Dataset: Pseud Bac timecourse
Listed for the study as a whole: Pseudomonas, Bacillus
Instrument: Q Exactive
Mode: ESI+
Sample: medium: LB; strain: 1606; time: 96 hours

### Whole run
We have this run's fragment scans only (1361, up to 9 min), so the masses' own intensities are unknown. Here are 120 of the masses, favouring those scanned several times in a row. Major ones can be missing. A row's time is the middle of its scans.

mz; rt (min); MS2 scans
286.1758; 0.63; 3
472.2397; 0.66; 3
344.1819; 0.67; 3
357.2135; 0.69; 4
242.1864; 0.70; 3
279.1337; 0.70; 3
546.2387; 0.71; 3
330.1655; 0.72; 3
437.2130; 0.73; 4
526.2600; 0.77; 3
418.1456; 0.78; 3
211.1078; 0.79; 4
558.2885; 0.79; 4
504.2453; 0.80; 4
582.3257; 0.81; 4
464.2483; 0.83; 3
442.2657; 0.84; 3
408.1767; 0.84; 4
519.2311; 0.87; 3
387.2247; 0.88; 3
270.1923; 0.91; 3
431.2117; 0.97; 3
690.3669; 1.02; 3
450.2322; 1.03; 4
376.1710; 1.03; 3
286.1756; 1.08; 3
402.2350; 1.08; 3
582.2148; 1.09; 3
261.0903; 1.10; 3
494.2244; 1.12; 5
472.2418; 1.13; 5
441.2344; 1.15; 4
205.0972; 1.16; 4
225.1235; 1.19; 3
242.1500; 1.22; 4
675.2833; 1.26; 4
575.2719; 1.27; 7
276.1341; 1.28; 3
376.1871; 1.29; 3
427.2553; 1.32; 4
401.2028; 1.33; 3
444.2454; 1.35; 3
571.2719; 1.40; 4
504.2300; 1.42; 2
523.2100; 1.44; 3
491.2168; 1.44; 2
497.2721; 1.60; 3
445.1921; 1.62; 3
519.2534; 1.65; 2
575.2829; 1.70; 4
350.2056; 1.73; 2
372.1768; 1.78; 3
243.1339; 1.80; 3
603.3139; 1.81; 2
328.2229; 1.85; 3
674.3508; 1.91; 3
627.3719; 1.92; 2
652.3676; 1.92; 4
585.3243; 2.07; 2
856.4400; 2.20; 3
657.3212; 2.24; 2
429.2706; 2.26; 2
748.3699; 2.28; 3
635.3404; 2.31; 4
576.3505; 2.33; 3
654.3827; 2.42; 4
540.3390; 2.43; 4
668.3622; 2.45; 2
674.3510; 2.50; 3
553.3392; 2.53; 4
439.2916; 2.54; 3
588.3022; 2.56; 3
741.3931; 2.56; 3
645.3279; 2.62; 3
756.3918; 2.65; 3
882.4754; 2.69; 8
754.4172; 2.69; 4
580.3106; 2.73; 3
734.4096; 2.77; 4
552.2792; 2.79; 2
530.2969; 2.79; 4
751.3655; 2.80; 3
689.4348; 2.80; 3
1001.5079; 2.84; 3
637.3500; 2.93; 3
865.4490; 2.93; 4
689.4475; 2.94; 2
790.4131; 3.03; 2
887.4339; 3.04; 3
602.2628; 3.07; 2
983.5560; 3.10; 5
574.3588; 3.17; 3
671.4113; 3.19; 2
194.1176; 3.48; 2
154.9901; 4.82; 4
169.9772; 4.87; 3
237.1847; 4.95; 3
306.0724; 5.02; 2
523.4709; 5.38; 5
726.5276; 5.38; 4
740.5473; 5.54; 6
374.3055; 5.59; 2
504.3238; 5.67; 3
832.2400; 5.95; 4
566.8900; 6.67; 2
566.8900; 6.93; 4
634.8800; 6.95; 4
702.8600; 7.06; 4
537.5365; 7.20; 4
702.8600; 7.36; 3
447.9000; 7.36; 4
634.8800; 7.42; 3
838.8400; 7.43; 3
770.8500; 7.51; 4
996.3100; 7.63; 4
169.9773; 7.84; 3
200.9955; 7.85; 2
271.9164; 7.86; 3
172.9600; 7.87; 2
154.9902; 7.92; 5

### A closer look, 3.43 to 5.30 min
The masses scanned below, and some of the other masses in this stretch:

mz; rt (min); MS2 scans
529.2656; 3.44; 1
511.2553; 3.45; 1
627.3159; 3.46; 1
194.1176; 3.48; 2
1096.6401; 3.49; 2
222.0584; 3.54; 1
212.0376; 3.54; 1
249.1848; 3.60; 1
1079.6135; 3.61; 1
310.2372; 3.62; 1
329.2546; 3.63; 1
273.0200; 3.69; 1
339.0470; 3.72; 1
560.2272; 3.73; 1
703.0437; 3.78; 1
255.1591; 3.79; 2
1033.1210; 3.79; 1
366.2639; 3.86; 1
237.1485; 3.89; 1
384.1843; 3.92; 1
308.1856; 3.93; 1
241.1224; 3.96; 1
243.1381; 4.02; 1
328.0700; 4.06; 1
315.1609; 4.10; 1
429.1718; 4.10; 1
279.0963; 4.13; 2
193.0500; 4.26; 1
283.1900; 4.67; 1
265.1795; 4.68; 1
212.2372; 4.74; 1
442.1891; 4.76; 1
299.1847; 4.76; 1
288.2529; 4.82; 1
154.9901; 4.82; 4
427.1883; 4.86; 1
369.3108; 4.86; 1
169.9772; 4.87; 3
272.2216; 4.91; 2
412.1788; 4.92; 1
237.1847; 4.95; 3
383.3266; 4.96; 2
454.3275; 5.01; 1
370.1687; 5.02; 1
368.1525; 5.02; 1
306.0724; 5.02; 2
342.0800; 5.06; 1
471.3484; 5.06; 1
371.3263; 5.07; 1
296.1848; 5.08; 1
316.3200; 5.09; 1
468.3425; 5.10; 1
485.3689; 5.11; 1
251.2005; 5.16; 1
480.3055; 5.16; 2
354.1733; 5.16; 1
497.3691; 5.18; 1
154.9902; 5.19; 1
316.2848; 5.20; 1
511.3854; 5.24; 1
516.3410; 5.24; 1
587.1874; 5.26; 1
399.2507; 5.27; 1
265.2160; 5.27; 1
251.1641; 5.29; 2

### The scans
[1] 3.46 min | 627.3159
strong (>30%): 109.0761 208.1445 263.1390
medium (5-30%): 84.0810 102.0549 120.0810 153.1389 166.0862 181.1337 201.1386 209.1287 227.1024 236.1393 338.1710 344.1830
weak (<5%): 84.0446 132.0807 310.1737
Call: Fragments with one fitting formula: 153.1389 C9H17N2+, 120.0810 C8H10N+, 109.0761 C6H9N2+, 102.0549 C4H8NO2+, 84.0810 C5H10N+.

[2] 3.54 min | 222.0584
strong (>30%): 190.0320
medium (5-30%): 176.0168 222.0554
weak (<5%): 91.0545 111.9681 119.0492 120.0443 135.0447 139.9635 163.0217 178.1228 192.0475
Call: The ion is C11H12NO2S+. (p = 1.00)

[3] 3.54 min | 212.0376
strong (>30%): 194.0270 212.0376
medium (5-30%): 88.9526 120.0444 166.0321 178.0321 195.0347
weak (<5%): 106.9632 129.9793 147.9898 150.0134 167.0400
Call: C9H10NO3S+; most likely C9H9NO3S as [M+H]+. No structure assigned. (p = 0.92)

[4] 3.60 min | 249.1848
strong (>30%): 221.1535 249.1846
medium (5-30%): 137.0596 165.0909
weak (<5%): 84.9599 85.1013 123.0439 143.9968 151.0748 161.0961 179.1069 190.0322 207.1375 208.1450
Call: The ion is C16H25O2+. (p = 1.00)

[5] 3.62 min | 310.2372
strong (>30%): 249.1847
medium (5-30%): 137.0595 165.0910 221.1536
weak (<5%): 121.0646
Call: Best ion formula, uncertain: C18H32NO3+. (p = 0.67)

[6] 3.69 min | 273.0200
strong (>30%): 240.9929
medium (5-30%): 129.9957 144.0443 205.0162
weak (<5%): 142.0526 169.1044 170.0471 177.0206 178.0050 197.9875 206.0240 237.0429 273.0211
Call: Candidate ion formulas, none certain: C11H11Cl2N2O2+ 0.28. Neutral losses: CH4O to 240.9929.

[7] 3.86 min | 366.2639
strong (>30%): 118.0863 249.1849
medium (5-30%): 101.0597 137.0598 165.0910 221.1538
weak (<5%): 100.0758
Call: The ion is C21H36NO4+. (p = 1.00)

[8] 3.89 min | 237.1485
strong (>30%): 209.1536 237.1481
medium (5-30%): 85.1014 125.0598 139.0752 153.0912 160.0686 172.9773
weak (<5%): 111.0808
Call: The ion is C14H21O3+. (p = 1.00)

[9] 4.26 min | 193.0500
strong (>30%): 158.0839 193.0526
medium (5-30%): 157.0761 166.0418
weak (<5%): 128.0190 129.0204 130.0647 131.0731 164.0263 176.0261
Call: C10H10ClN2+; most likely C10H9ClN2 as [M+H]+. No structure assigned. (p = 0.90)

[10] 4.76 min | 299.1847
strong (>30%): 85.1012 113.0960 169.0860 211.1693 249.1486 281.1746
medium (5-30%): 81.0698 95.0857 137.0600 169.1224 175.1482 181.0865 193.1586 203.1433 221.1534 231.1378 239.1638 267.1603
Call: The ion is C16H27O5+. (p = 0.95)

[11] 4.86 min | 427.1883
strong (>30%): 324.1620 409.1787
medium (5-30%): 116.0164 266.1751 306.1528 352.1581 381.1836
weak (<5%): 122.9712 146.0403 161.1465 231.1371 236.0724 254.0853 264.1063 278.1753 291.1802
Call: C20H31N2O6S+; most likely C20H30N2O6S as [M+H]+. No structure assigned. (p = 0.97) Class: Carboxylic acids and derivatives.

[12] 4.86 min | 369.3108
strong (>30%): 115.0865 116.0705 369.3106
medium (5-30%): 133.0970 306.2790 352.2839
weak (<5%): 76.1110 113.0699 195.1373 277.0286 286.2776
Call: C21H41N2O3+; most likely C21H40N2O3 as [M+H]+. No structure assigned. (p = 0.99)

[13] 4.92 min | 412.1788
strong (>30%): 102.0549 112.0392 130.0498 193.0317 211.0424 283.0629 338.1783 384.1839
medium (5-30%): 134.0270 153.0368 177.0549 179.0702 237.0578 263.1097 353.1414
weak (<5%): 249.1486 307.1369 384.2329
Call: The ion is C20H30NO6S+. (p = 0.99)

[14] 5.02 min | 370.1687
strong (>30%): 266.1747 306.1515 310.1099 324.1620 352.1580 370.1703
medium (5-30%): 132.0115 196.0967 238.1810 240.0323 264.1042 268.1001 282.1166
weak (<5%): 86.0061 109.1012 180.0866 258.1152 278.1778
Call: C18H28NO5S+; most likely C18H27NO5S as [M+H]+. No structure assigned. (p = 0.98) Class: Carboxylic acids and derivatives.

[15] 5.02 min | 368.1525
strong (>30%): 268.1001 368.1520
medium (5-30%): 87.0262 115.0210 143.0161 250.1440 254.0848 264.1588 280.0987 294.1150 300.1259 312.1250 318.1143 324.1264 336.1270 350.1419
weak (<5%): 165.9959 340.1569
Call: C18H26NO5S+; most likely C18H25NO5S as [M+H]+. No structure assigned. (p = 0.80)

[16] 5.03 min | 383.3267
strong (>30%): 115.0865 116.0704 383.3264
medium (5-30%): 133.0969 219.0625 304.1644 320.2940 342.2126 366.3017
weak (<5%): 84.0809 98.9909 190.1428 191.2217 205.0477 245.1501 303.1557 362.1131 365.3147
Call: C22H43N2O3+; most likely C22H42N2O3 as [M+H]+. No structure assigned. (p = 0.95)

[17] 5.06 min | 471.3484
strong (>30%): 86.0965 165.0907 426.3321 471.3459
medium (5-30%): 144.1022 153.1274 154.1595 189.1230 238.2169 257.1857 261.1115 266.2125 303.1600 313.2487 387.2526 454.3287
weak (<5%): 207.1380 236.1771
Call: Fragments with one fitting formula: 154.1595 C10H20N+, 153.1274 C10H17O+, 144.1022 C7H14NO2+, 86.0965 C5H12N+.

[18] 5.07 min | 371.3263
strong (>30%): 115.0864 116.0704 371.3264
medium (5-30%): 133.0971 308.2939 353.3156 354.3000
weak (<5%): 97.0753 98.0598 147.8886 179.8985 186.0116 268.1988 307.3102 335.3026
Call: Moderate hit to Ornithine-C16:0, CCCCCCCCCCCCCCCC(=O)NC(CCCN)C(=O)O; C21H42N2O3 as [M+H]+. The formula is firmer than the structure. Chain isomers are possible.

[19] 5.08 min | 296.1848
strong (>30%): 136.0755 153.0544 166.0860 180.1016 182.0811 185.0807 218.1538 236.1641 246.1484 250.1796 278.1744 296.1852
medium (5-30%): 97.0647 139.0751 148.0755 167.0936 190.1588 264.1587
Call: C16H26NO4+; most likely C16H25NO4 as [M+H]+. No structure assigned. (p = 0.85)

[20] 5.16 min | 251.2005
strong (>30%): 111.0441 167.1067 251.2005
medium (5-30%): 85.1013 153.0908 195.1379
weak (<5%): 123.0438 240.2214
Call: C16H27O2+; most likely C16H26O2 as [M+H]+. No structure assigned. (p = 0.99).
Possible structures for C16H26O2 [M+H]+ (probability):
- CCCCCCc1c(O)cc(CCCC)cc1O (in silico), p=0.15
- none of these, p=0.85

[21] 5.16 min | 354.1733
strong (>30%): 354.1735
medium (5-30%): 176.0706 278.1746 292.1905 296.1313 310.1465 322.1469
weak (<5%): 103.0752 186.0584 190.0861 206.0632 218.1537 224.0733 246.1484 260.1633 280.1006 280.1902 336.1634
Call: The ion is C18H28NO4S+. (p = 0.95)

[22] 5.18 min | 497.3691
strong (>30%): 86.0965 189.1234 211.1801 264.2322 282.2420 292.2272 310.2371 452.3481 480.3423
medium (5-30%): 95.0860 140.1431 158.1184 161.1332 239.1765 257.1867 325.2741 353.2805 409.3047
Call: C26H49N4O5+; most likely C26H45N3O5 as [M+NH4]+. No structure assigned. (p = 0.97) Class: Peptidomimetics.

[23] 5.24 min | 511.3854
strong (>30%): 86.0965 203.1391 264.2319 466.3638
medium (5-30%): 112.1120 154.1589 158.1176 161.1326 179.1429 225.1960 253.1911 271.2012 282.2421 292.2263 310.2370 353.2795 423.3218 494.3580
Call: C27H51N4O5+; most likely C27H47N3O5 as [M+NH4]+. No structure assigned. (p = 0.97)

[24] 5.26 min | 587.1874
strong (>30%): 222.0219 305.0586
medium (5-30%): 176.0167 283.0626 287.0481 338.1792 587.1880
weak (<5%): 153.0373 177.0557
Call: C29H35N2O7S2+; most likely C29H34N2O7S2 as [M+H]+. No structure assigned. (p = 0.94)

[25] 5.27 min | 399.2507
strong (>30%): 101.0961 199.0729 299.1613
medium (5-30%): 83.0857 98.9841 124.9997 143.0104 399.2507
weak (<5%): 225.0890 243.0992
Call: C18H39O7P, seen as [M+H]+. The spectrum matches Tri(butoxyethyl)phosphate, CCCCOCCOP(=O)(OCCOCCCC)OCCOCCCC (MSI level 2).

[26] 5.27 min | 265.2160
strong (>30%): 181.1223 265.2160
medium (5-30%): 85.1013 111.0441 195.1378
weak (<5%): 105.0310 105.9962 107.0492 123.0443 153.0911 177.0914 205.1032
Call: The ion is C17H29O2+. (p = 1.00) Class: Phenols.

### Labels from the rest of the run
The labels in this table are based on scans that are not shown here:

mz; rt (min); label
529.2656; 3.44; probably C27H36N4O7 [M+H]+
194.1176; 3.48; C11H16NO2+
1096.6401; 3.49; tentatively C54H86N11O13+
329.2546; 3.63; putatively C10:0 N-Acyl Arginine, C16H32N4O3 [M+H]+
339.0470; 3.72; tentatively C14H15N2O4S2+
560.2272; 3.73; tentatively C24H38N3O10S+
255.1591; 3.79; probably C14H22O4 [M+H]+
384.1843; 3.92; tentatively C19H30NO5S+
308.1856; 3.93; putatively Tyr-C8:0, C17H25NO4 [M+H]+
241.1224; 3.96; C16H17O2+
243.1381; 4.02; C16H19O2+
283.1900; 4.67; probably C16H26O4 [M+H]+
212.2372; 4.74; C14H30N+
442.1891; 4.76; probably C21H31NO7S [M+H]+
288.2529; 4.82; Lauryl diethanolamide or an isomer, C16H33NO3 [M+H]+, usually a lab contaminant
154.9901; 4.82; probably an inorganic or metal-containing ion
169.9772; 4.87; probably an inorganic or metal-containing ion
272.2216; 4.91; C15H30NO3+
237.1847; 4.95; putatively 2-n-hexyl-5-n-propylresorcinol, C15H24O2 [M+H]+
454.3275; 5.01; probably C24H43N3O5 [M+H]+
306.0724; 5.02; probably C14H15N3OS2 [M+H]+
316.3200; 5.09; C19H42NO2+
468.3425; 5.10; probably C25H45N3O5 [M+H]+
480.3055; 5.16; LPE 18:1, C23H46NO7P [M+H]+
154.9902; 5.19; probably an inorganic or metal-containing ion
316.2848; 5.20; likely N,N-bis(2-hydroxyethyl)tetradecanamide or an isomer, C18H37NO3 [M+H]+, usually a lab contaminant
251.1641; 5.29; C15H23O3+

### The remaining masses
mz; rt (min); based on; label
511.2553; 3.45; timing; probably [M+H-H2O]+ of the molecule that gives 529.2656 (C27H36N4O7)
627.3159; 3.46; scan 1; unassigned
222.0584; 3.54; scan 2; C11H12NO2S+
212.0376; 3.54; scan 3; probably C9H9NO3S [M+H]+
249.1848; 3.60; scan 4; C16H25O2+
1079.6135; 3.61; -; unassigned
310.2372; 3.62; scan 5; tentatively C18H32NO3+
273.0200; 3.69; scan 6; unassigned
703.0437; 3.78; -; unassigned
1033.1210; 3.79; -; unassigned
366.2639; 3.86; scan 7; C21H36NO4+
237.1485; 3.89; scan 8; C14H21O3+
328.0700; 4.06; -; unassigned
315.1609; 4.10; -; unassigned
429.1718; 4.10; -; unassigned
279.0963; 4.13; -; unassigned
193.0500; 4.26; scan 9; probably C10H9ClN2 [M+H]+
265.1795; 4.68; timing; probably [M+H-H2O]+ of the molecule that gives 283.1900 (C16H26O4)
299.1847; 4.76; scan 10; C16H27O5+
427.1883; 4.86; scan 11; probably C20H30N2O6S [M+H]+
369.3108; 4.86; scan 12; probably C21H40N2O3 [M+H]+
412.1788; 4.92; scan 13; C20H30NO6S+
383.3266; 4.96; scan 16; probably C22H42N2O3 [M+H]+
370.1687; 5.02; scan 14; probably C18H27NO5S [M+H]+
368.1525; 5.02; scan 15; probably C18H25NO5S [M+H]+
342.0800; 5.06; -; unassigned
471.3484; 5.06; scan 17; unassigned
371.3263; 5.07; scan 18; tentatively Ornithine-C16:0 or an isomer, C21H42N2O3 [M+H]+
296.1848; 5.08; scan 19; probably C16H25NO4 [M+H]+
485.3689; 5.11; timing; probably [M+NH4]+ of the molecule that gives 468.3425 (C25H45N3O5)
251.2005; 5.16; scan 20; probably C16H26O2 [M+H]+
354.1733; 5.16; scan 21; C18H28NO4S+
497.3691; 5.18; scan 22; probably C26H45N3O5 [M+NH4]+
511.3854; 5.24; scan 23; probably C27H47N3O5 [M+NH4]+
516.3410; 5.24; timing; probably [M+Na]+ of the molecule that gives 511.3854 (C27H47N3O5)
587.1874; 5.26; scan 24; probably C29H34N2O7S2 [M+H]+
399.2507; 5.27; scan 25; putatively Tri(butoxyethyl)phosphate, C18H39O7P [M+H]+, usually a lab contaminant
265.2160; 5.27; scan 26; C17H29O2+

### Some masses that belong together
- At 3.44 min, 2 masses probably come from one molecule, C27H36N4O7: 529.2656 [M+H]+ and 511.2553 [M+H-H2O]+.
- At 4.67 min, 2 masses probably come from one molecule, C16H26O4: 283.1900 [M+H]+ and 265.1795 [M+H-H2O]+.
- At 5.10 min, 2 masses probably come from one molecule, C25H45N3O5: 468.3425 [M+H]+ and 485.3689 [M+NH4]+.
- At 5.24 min, 2 masses probably come from one molecule, C27H47N3O5: 511.3854 [M+NH4]+ and 516.3410 [M+Na]+.